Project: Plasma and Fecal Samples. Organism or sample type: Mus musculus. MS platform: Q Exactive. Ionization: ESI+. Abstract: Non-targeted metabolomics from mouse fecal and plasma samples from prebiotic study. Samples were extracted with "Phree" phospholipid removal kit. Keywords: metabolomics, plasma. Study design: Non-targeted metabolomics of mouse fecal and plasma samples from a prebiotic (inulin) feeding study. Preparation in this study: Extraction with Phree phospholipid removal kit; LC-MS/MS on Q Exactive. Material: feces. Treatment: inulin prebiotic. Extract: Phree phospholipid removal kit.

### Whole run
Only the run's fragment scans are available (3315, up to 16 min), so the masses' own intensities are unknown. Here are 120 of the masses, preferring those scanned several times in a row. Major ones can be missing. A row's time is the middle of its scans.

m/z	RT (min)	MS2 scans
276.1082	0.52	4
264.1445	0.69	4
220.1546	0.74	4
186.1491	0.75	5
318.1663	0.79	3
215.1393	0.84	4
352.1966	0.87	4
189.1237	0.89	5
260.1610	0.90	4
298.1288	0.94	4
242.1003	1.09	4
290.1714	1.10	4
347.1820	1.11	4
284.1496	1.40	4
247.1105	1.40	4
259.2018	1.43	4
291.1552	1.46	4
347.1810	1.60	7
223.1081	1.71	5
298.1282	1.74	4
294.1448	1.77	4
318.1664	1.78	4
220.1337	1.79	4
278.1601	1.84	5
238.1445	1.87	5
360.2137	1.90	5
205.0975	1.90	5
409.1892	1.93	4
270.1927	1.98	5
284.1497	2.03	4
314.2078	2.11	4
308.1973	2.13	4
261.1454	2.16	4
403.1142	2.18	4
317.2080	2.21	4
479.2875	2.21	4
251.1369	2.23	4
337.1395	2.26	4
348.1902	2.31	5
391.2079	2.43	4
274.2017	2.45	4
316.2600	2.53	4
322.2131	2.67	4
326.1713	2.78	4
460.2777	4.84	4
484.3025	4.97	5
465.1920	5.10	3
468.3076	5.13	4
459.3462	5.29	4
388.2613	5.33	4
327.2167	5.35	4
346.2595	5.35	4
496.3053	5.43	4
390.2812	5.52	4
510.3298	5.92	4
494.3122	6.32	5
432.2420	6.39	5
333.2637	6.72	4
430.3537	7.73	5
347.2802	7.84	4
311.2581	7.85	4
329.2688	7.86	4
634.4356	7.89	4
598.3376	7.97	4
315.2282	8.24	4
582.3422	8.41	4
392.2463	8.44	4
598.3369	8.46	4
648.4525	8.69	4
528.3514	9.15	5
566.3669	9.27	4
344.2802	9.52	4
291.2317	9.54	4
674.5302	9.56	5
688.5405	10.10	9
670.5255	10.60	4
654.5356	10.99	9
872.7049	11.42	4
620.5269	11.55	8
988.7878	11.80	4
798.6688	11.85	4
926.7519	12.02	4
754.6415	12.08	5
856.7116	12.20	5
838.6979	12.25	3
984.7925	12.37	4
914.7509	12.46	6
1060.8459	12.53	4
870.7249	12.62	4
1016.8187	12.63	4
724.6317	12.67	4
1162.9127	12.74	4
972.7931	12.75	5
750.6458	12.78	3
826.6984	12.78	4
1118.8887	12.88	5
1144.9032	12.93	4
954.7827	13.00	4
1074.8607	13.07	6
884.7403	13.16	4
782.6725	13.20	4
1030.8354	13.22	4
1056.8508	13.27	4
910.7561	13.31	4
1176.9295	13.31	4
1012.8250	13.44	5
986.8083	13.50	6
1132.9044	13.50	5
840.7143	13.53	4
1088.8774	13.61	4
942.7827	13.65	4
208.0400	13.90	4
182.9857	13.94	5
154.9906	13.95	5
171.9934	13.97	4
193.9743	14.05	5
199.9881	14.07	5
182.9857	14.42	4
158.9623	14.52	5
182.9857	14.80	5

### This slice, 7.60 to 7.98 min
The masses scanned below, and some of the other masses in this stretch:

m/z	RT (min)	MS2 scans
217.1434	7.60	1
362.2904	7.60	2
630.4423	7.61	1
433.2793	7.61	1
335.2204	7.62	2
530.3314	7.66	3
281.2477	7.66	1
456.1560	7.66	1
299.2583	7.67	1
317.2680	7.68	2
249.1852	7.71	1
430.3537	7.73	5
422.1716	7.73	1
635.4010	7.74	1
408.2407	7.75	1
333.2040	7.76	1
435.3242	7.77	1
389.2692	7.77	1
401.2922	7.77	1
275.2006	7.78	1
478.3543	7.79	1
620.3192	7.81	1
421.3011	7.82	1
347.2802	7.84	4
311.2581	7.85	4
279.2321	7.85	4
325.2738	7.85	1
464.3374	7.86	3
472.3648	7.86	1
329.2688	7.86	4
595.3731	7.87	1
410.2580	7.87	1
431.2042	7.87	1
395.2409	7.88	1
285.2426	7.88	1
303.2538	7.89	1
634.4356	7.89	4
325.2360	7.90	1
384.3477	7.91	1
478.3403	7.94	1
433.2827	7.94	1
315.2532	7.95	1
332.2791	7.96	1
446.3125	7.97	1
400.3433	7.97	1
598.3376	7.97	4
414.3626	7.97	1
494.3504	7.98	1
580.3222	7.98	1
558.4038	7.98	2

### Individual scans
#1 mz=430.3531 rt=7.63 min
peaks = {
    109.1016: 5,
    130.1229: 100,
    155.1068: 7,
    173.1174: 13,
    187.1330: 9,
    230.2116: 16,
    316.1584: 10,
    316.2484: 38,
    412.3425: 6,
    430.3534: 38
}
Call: Tentative composition C24H48NO5+. Confidence 0.53.
Peak assignments: 430.3534 C24H48NO5+ (precursor); 412.3425 C24H46NO4+ loss of H2O; 316.2484 C17H34NO4+; 230.2116 C13H28NO2+; 187.1330 C10H19O3+; 173.1174 C9H17O3+; 155.1068 C9H15O2+; 130.1229 C7H16NO+; 109.1016 C8H13+

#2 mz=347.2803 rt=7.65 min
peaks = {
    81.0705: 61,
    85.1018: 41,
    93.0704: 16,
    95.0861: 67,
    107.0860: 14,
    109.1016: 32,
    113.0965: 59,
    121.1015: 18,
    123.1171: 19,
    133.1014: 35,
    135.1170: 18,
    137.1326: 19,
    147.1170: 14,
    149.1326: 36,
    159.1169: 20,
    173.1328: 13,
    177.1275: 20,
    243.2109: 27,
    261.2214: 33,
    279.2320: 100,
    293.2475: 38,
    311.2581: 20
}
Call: Likely formula C19H38O5 ([M+H]+, ion C19H39O5+). Confidence 0.96. Class: Fatty Acyls.
Peak assignments: 311.2581 C19H35O3+ loss of 2 H2O; 293.2475 C19H33O2+ loss of 3 H2O; 279.2320 C18H31O2+; 261.2214 C18H29O+; 243.2109 C18H27+; 177.1275 C12H17O+; 173.1328 C13H17+; 159.1169 C12H15+; 149.1326 C11H17+; 147.1170 C11H15+; 137.1326 C10H17+; 135.1170 C10H15+; 133.1014 C10H13+; 123.1171 C9H15+; 121.1015 C9H13+; 113.0965 C7H13O+; 109.1016 C8H13+; 107.0860 C8H11+; 95.0861 C7H11+; 93.0704 C7H9+; 85.1018 C6H13+; 81.0705 C6H9+

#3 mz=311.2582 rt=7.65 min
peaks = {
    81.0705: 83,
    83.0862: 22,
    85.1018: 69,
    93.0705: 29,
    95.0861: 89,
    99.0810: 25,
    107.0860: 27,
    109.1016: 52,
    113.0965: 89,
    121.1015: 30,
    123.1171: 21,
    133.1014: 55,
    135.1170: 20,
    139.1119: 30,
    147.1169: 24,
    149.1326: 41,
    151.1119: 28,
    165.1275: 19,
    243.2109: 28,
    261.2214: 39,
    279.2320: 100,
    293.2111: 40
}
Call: Comes out with scan 2, and the two masses fit one molecule, C19H38O5, as [M+H]+ there and [M+H-2H2O]+ here. That would make the ion C19H35O3+.
Peak assignments: 279.2320 C18H31O2+ loss of CH4O; 261.2214 C18H29O+; 243.2109 C18H27+; 165.1275 C11H17O+; 151.1119 C10H15O+; 149.1326 C11H17+; 147.1169 C11H15+; 139.1119 C9H15O+; 135.1170 C10H15+; 133.1014 C10H13+; 123.1171 C9H15+; 121.1015 C9H13+; 113.0965 C7H13O+; 109.1016 C8H13+; 107.0860 C8H11+; 99.0810 C6H11O+; 95.0861 C7H11+; 93.0705 C7H9+; 85.1018 C6H13+; 83.0862 C6H11+; 81.0705 C6H9+

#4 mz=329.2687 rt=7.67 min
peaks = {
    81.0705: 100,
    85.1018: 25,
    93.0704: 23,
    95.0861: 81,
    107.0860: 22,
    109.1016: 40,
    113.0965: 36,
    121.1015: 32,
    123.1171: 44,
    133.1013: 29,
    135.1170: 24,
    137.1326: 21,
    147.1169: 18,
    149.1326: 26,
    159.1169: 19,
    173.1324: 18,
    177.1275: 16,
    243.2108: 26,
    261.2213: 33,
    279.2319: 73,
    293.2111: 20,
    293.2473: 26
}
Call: Comes out with scan 2, and together they fit one molecule, C19H38O5, as [M+H]+ there and [M+H-H2O]+ here. Going by this scan only: A weak lead: FA 18:1;O2 methyl ester, C19H36O4, [M+H]+. Confidence 0.69.
Peak assignments: 293.2473 C19H33O2+ loss of 2 H2O; 279.2319 C18H31O2+; 261.2213 C18H29O+; 243.2108 C18H27+; 177.1275 C12H17O+; 173.1324 C13H17+; 159.1169 C12H15+; 149.1326 C11H17+; 147.1169 C11H15+; 137.1326 C10H17+; 135.1170 C10H15+; 133.1013 C10H13+; 123.1171 C9H15+; 121.1015 C9H13+; 113.0965 C7H13O+; 109.1016 C8H13+; 107.0860 C8H11+; 95.0861 C7H11+; 93.0704 C7H9+; 85.1018 C6H13+; 81.0705 C6H9+

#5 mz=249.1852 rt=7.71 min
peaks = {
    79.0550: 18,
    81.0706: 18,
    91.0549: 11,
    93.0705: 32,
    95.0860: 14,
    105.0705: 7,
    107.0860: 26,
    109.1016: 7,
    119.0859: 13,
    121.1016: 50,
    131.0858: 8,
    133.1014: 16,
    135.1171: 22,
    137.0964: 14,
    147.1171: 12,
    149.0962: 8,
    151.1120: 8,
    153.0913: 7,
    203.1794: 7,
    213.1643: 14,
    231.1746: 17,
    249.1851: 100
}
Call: Ion formula C16H25O2+; adduct and structure open. Confidence 1.00.
Peak assignments: 249.1851 C16H25O2+ (precursor); 231.1746 C16H23O+ loss of H2O; 213.1643 C16H21+ loss of 2 H2O; 203.1794 C15H23+ loss of CH2O2; 153.0913 C9H13O2+ loss of C7H12; 151.1120 C10H15O+ loss of C6H10O; 149.0962 C10H13O+; 147.1171 C11H15+; 137.0964 C9H13O+; 135.1171 C10H15+; 133.1014 C10H13+; 131.0858 C10H11+; 121.1016 C9H13+; 119.0859 C9H11+; 109.1016 C8H13+; 107.0860 C8H11+; 105.0705 C8H9+; 95.0860 C7H11+; 93.0705 C7H9+; 91.0549 C7H7+; 81.0706 C6H9+; 79.0550 C6H7+

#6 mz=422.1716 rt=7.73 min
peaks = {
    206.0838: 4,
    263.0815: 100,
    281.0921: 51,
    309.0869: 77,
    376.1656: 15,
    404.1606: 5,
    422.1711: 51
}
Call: Likely formula C23H23N3O5 ([M+H]+, ion C23H24N3O5+). Confidence 0.88.
Chance of each structure for C23H23N3O5 [M+H]+: CC(C)CC(NC(=O)c1cc2c([nH]c3ccccc32)c(-c2ccc(CO)o2)n1)C(=O)O (in silico) (0.11); CCC(C)C(NC(=O)c1cc2c([nH]c3ccccc32)c(-c2ccc(CO)o2)n1)C(=O)O (in silico) (0.08); something else (0.81)
Peak assignments: 422.1711 C23H24N3O5+ (precursor); 404.1606 C23H22N3O4+ loss of H2O; 376.1656 C22H22N3O3+ loss of CH2O2; 309.0869 C17H13N2O4+; 281.0921 C16H13N2O3+; 263.0815 C16H11N2O2+

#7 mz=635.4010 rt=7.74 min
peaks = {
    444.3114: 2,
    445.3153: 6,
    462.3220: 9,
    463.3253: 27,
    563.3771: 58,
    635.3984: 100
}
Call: Tentative composition C30H60NaO12+. This ion alone may not settle the call. Confidence 0.69.
Peak assignments: 635.3984 C30H60NaO12+ (precursor); 563.3771 C27H56NaO10+ loss of C3H4O2

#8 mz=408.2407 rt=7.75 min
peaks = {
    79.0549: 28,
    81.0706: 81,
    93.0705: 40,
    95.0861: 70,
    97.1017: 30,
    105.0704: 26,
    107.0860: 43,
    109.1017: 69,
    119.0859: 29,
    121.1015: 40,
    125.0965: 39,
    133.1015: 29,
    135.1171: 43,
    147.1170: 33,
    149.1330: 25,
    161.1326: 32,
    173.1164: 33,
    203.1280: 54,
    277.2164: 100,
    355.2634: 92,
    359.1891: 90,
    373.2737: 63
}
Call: Small ions: 161.1326 C12H17+, 149.1330 C11H17+, 147.1170 C11H15+, 135.1171 C10H15+, 133.1015 C10H13+, 125.0965 C8H13O+, 121.1015 C9H13+, 119.0859 C9H11+, 109.1017 C8H13+, 107.0860 C8H11+, 105.0704 C8H9+, 97.1017 C7H13+, 95.0861 C7H11+, 93.0705 C7H9+, 81.0706 C6H9+, 79.0549 C6H7+.

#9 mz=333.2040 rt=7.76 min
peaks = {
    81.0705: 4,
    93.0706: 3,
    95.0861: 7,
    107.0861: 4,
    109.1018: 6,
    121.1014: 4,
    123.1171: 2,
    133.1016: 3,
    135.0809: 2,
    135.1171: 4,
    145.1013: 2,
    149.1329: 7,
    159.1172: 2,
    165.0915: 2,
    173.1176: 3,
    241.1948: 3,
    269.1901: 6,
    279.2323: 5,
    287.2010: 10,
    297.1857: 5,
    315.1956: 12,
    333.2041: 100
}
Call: Ion formula C18H30NaO4+; adduct and structure open. This ion alone may not settle the call. Confidence 0.98.
Peak assignments: 333.2041 C18H30NaO4+ (precursor); 241.1948 C18H25+; 173.1176 C9H17O3+; 165.0915 C10H13O2+; 159.1172 C12H15+; 149.1329 C11H17+; 145.1013 C11H13+; 135.1171 C10H15+; 135.0809 C9H11O+; 133.1016 C10H13+; 123.1171 C9H15+; 121.1014 C9H13+; 109.1018 C8H13+; 107.0861 C8H11+; 95.0861 C7H11+; 93.0706 C7H9+; 81.0705 C6H9+

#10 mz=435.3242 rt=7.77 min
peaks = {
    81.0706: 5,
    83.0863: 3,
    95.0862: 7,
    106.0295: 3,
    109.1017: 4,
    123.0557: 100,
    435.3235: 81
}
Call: Small ions: 123.0557 C6H7N2O+, 95.0862 C7H11+, 81.0706 C6H9+.

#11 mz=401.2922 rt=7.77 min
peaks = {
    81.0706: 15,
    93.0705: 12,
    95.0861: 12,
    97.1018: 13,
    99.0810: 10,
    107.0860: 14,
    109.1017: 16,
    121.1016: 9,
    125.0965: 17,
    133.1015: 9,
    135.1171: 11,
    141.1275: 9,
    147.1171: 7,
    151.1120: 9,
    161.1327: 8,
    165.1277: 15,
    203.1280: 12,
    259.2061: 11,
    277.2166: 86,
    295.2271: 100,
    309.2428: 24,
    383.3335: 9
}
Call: Small ions: 165.1277 C11H17O+, 161.1327 C12H17+, 151.1120 C10H15O+, 147.1171 C11H15+, 141.1275 C9H17O+, 135.1171 C10H15+, 133.1015 C10H13+, 125.0965 C8H13O+, 121.1016 C9H13+, 109.1017 C8H13+, 107.0860 C8H11+, 99.0810 C6H11O+, 97.1018 C7H13+, 95.0861 C7H11+, 93.0705 C7H9+, 81.0706 C6H9+. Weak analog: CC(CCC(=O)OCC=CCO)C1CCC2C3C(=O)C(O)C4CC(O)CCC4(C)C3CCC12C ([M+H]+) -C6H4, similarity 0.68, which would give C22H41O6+.

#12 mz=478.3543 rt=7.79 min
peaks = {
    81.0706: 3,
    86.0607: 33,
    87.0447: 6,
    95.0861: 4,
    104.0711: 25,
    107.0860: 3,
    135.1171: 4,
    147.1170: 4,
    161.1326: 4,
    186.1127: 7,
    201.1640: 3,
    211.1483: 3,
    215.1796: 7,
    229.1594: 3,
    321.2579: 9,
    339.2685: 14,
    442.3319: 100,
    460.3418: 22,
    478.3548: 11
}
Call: Likely formula C28H47NO5 ([M+H]+, ion C28H48NO5+). Confidence 0.95. Class: Steroids and steroid derivatives.
Chance of each structure for C28H47NO5 [M+H]+: CC(CCC(=O)NCCCC(=O)O)C1CCC2C3CCC4CC(O)CCC4(C)C3CC(O)C12C (in silico) (0.12); something else (0.88)
Peak assignments: 478.3548 C28H48NO5+ (precursor); 460.3418 C28H46NO4+ loss of H2O; 442.3319 C28H44NO3+ loss of 2 H2O; 215.1796 C16H23+; 186.1127 C9H16NO3+; 104.0711 C4H10NO2+; 87.0447 C4H7O2+; 86.0607 C4H8NO+

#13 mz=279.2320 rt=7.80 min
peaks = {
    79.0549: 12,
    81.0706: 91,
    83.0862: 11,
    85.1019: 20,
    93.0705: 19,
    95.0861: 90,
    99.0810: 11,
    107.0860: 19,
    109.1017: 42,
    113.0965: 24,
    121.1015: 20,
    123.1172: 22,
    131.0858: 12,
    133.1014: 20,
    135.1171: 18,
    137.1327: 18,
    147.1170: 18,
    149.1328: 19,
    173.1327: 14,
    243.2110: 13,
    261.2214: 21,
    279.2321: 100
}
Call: Ion formula C18H31O2+; adduct and structure open. Confidence 1.00.
Peak assignments: 279.2321 C18H31O2+ (precursor); 261.2214 C18H29O+ loss of H2O; 243.2110 C18H27+ loss of 2 H2O; 149.1328 C11H17+; 147.1170 C11H15+; 137.1327 C10H17+; 135.1171 C10H15+; 133.1014 C10H13+; 131.0858 C10H11+; 123.1172 C9H15+; 121.1015 C9H13+; 113.0965 C7H13O+; 109.1017 C8H13+; 107.0860 C8H11+; 99.0810 C6H11O+; 95.0861 C7H11+; 93.0705 C7H9+; 85.1019 C6H13+; 83.0862 C6H11+; 81.0706 C6H9+; 79.0549 C6H7+

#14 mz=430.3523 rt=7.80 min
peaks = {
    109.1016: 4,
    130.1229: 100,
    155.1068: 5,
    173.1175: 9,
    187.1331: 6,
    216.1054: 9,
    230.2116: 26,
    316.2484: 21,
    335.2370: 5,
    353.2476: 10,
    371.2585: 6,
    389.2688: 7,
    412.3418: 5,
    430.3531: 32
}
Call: Tentative composition C24H48NO5+. Confidence 0.74.
Peak assignments: 430.3531 C24H48NO5+ (precursor); 412.3418 C24H46NO4+ loss of H2O; 316.2484 C17H34NO4+; 230.2116 C13H28NO2+; 187.1331 C10H19O3+; 173.1175 C9H17O3+; 155.1068 C9H15O2+; 130.1229 C7H16NO+

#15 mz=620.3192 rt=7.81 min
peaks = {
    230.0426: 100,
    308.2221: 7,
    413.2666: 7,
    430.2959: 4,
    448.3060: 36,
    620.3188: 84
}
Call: Tentative formulas, best first: C29H51NO11P+ 0.50; C34H47NNaO8+ 0.26. Top candidate: [M+H]+ of C29H50NO11P. Under C29H51NO11P+: assigned product ions: 448.3060 C26H42NO5+, 413.2666 C19H42O7P+, 308.2221 C18H30NO3+, 230.0426 C5H13NO7P+.

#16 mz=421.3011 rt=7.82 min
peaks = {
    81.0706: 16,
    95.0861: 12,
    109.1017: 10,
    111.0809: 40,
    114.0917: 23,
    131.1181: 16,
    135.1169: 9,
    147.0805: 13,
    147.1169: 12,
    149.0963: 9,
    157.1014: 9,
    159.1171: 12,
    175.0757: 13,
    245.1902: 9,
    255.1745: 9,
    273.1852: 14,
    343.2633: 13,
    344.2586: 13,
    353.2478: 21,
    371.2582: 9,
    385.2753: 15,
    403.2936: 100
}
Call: Small ions: 159.1171 C12H15+, 157.1014 C12H13+, 149.0963 C10H13O+, 147.1169 C11H15+, 135.1169 C10H15+, 131.1181 C6H15N2O+, 114.0917 C6H12NO+, 111.0809 C7H11O+, 109.1017 C8H13+, 95.0861 C7H11+, 81.0706 C6H9+.

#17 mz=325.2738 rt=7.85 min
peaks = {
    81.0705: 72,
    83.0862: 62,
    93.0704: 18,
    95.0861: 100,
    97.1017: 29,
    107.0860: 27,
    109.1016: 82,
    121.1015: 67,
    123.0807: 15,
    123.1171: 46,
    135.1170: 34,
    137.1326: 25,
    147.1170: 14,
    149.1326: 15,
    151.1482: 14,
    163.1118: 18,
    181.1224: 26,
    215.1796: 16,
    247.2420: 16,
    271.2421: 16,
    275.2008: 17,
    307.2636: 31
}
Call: Ion formula C20H37O3+; adduct and structure open. Confidence 0.99.
Peak assignments: 307.2636 C20H35O2+ loss of H2O; 271.2421 C20H31+ loss of 3 H2O; 247.2420 C18H31+ loss of C2H6O3; 181.1224 C11H17O2+; 163.1118 C11H15O+; 151.1482 C11H19+; 149.1326 C11H17+; 147.1170 C11H15+; 137.1326 C10H17+; 135.1170 C10H15+; 123.1171 C9H15+; 123.0807 C8H11O+; 121.1015 C9H13+; 109.1016 C8H13+; 107.0860 C8H11+; 97.1017 C7H13+; 95.0861 C7H11+; 93.0704 C7H9+; 83.0862 C6H11+; 81.0705 C6H9+

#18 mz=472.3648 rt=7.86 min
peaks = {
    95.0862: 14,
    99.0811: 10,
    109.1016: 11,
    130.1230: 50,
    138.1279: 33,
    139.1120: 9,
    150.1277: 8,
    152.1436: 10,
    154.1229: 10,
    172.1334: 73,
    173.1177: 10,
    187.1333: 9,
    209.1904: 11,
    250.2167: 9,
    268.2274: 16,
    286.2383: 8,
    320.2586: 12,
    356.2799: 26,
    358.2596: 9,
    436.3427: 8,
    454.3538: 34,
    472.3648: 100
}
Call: C26H50NO6+ fits the precursor's mass; [M+H]+ of C26H49NO6. Structure not assigned.
Peak assignments: 472.3648 C26H50NO6+ (precursor); 454.3538 C26H48NO5+ loss of H2O; 436.3427 C26H46NO4+ loss of 2 H2O; 358.2596 C19H36NO5+; 356.2799 C20H38NO4+; 286.2383 C16H32NO3+; 268.2274 C16H30NO2+; 250.2167 C16H28NO+; 209.1904 C14H25O+; 187.1333 C10H19O3+; 173.1177 C9H17O3+; 172.1334 C9H18NO2+; 154.1229 C9H16NO+; 152.1436 C10H18N+; 150.1277 C10H16N+; 139.1120 C9H15O+; 138.1279 C9H16N+; 130.1230 C7H16NO+; 109.1016 C8H13+; 99.0811 C6H11O+; 95.0862 C7H11+

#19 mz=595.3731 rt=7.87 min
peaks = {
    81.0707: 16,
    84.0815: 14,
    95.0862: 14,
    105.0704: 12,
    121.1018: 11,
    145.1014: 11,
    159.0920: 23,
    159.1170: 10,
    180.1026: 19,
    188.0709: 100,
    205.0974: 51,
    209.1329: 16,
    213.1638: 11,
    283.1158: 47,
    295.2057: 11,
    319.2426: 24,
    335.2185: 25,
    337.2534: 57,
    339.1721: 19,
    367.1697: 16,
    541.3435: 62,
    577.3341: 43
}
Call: Tentative: Trp-CA (C35H50N2O6, [M+H]+), CC(CCC(=O)NC(Cc1c[nH]c2ccccc12)C(=O)O)C1CCC2C3C(O)CC4CC(O)CCC4(C)C3CC(O)C12C, or a close isomer. Could also be Trp-bMCA (CC(CCC(=O)NC(Cc1c[nH]c2ccccc12)C(=O)O)C1CCC2C3C(O)C(O)C4CC(O)CCC4(C)C3CCC12C).
Peak assignments: 541.3435 C35H45N2O3+ loss of 3 H2O; 337.2534 C24H33O+; 319.2426 C24H31+; 295.2057 C21H27O+; 213.1638 C16H21+; 209.1329 C16H17+; 205.0974 C11H13N2O2+; 188.0709 C11H10NO2+; 159.1170 C12H15+; 159.0920 C10H11N2+; 145.1014 C11H13+; 121.1018 C9H13+; 95.0862 C7H11+; 81.0707 C6H9+

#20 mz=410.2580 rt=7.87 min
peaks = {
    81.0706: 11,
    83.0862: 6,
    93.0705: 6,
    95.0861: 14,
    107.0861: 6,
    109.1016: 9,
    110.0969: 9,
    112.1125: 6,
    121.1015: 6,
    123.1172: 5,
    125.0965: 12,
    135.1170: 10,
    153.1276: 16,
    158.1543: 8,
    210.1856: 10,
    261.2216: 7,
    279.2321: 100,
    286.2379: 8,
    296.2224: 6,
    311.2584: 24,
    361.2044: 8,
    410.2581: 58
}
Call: Tentative formulas, best first: C19H40NO6S+ 0.83. Top candidate: [M+H]+ of C19H39NO6S. Under C19H40NO6S+: assigned product ions: 361.2044 C18H33O5S+, 311.2584 C19H35O3+, 296.2224 C17H30NO3+, 286.2379 C16H32NO3+, 279.2321 C18H31O2+, 261.2216 C18H29O+, 210.1856 C13H24NO+, 158.1543 C9H20NO+, 153.1276 C10H17O+, 135.1170 C10H15+, 125.0965 C8H13O+, 123.1172 C9H15+, 121.1015 C9H13+, 112.1125 C7H14N+, 110.0969 C7H12N+, 109.1016 C8H13+, 107.0861 C8H11+, 95.0861 C7H11+, 93.0705 C7H9+, 83.0862 C6H11+, 81.0706 C6H9+.

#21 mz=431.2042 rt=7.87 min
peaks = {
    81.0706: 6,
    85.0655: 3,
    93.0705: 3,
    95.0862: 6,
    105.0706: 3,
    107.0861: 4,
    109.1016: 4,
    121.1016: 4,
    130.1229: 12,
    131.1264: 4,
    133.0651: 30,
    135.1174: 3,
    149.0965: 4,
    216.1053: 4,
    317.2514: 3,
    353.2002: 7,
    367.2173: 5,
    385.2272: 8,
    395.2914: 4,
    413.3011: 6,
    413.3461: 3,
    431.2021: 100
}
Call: Small ions: 149.0965 C10H13O+, 135.1174 C10H15+, 130.1229 C7H16NO+, 121.1016 C9H13+, 109.1016 C8H13+, 107.0861 C8H11+, 105.0706 C8H9+, 95.0862 C7H11+, 93.0705 C7H9+, 85.0655 C5H9O+, 81.0706 C6H9+.

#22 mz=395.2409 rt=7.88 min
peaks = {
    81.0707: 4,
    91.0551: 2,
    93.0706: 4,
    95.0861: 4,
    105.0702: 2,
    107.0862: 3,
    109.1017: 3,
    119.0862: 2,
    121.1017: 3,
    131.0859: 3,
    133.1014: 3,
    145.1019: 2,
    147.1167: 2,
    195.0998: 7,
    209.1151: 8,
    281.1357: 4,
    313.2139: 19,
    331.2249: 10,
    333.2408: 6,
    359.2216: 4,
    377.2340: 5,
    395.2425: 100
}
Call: Tentative composition C20H36NaO6+. Confidence 0.64.
Peak assignments: 395.2425 C20H36NaO6+ (precursor); 333.2408 C19H34NaO3+ loss of CH2O3; 331.2249 C19H32NaO3+ loss of CH2O2 + H2O; 281.1357 C13H22NaO5+; 209.1151 C10H18NaO3+; 195.0998 C9H16NaO3+; 147.1167 C11H15+; 145.1019 C11H13+; 133.1014 C10H13+; 131.0859 C10H11+; 121.1017 C9H13+; 119.0862 C9H11+; 109.1017 C8H13+; 107.0862 C8H11+; 105.0702 C8H9+; 95.0861 C7H11+; 93.0706 C7H9+; 91.0551 C7H7+; 81.0707 C6H9+

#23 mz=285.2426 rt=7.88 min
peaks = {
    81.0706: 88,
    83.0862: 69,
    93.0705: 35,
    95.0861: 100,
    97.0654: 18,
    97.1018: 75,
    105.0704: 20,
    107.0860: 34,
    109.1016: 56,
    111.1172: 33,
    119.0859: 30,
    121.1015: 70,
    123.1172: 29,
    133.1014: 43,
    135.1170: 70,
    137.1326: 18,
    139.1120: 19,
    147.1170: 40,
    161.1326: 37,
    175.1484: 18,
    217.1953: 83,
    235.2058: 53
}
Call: Ion formula C17H33O3+; adduct and structure open. Confidence 1.00. Class: Fatty Acyls.
Peak assignments: 235.2058 C16H27O+; 217.1953 C16H25+; 147.1170 C11H15+; 139.1120 C9H15O+; 137.1326 C10H17+; 135.1170 C10H15+; 133.1014 C10H13+; 123.1172 C9H15+; 121.1015 C9H13+; 119.0859 C9H11+; 111.1172 C8H15+; 109.1016 C8H13+; 107.0860 C8H11+; 105.0704 C8H9+; 97.1018 C7H13+; 97.0654 C6H9O+; 95.0861 C7H11+; 93.0705 C7H9+; 83.0862 C6H11+; 81.0706 C6H9+

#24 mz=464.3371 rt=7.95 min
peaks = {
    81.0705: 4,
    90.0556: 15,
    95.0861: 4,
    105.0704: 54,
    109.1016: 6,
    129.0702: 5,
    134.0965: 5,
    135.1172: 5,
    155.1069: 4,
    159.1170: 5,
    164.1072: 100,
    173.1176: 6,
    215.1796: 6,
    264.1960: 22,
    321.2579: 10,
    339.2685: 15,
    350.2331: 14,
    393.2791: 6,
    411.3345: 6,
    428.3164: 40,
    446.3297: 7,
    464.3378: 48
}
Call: [M+H]+ of C27H45NO5; probably Ala-DCA, CC(NC(=O)CCC(C)C1CCC2C3CCC4CC(O)CCC4(C)C3CC(O)C12C)C(=O)O or a near isomer. Confidence 0.79. Class: Steroids and steroid derivatives. This scan alone may not settle the call.
Peak assignments: 464.3378 C27H46NO5+ (precursor); 428.3164 C27H42NO3+ loss of 2 H2O; 393.2791 C27H37O2+; 350.2331 C20H32NO4+; 339.2685 C24H35O+; 321.2579 C24H33+; 264.1960 C16H26NO2+; 215.1796 C16H23+; 173.1176 C9H17O3+; 164.1072 C10H14NO+; 159.1170 C12H15+; 155.1069 C9H15O2+; 135.1172 C10H15+; 134.0965 C9H12N+; 129.0702 C10H9+; 109.1016 C8H13+; 105.0704 C8H9+; 90.0556 C3H8NO2+; 81.0705 C6H9+

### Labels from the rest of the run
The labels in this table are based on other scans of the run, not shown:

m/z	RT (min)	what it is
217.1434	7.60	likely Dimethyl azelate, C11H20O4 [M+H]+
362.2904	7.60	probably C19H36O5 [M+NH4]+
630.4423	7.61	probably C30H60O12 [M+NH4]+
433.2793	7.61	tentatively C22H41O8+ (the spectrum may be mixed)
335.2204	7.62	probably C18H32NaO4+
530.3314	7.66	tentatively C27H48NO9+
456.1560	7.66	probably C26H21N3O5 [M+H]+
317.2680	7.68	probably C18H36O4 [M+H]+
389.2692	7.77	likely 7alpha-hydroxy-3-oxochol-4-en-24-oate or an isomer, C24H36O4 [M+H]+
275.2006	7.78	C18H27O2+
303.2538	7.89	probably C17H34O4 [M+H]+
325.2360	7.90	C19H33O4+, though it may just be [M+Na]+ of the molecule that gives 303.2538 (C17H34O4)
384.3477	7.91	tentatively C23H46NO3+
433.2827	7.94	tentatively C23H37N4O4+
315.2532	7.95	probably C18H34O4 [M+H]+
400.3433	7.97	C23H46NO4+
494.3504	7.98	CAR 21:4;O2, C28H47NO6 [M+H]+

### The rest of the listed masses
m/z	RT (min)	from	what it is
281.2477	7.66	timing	probably [M+H-2H2O]+ of the molecule that gives 317.2680 (C18H36O4)
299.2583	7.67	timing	probably [M+H-H2O]+ of the molecule that gives 317.2680 (C18H36O4)
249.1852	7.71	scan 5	C16H25O2+
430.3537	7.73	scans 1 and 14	tentatively C24H48NO5+
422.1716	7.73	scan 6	probably C23H23N3O5 [M+H]+
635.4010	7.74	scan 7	tentatively C30H60NaO12+
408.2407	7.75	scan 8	unknown
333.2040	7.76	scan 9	probably C18H30NaO4+
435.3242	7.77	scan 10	unknown
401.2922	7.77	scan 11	unknown
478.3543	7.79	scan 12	probably C28H47NO5 [M+H]+
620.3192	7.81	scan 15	unknown
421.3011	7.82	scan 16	unknown
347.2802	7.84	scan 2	probably C19H38O5 [M+H]+
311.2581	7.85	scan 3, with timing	probably [M+H-H2O]+ of the molecule that gives 329.2688 (tentatively FA 18:1;O2 methyl ester)
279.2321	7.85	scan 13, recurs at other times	C18H31O2+ (perhaps background, or a peak's tail)
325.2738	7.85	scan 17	C20H37O3+
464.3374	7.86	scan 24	likely Ala-DCA or an isomer, C27H45NO5 [M+H]+
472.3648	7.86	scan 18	probably C26H49NO6 [M+H]+
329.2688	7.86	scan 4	tentatively FA 18:1;O2 methyl ester, C19H36O4 [M+H]+
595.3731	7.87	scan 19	tentatively Trp-CA or an isomer, C35H50N2O6 [M+H]+
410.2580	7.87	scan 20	unknown
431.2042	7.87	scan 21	unknown
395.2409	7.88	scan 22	tentatively C20H36NaO6+
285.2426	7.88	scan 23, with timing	probably [M+H-H2O]+ of the molecule that gives 303.2538 (C17H34O4)
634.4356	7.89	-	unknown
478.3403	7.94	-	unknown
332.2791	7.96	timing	probably [M+NH4]+ of the molecule that gives 315.2532 (C18H34O4)
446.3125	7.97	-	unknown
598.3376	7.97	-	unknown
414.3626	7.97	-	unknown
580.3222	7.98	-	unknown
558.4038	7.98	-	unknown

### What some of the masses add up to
- At 7.68 min, 3 masses probably come from one molecule, C18H36O4: 317.2680 [M+H]+, 299.2583 [M+H-H2O]+ and 281.2477 [M+H-2H2O]+.
- At 7.86 min, 2 masses probably come from one molecule, tentatively FA 18:1;O2 methyl ester (C19H36O4): 329.2688 [M+H]+ and 311.2581 [M+H-H2O]+.
- At 7.89 min, 2 masses probably come from one molecule, C17H34O4: 303.2538 [M+H]+ and 285.2426 [M+H-H2O]+.
- At 7.95 min, 2 masses probably come from one molecule, C18H34O4: 315.2532 [M+H]+ and 332.2791 [M+NH4]+.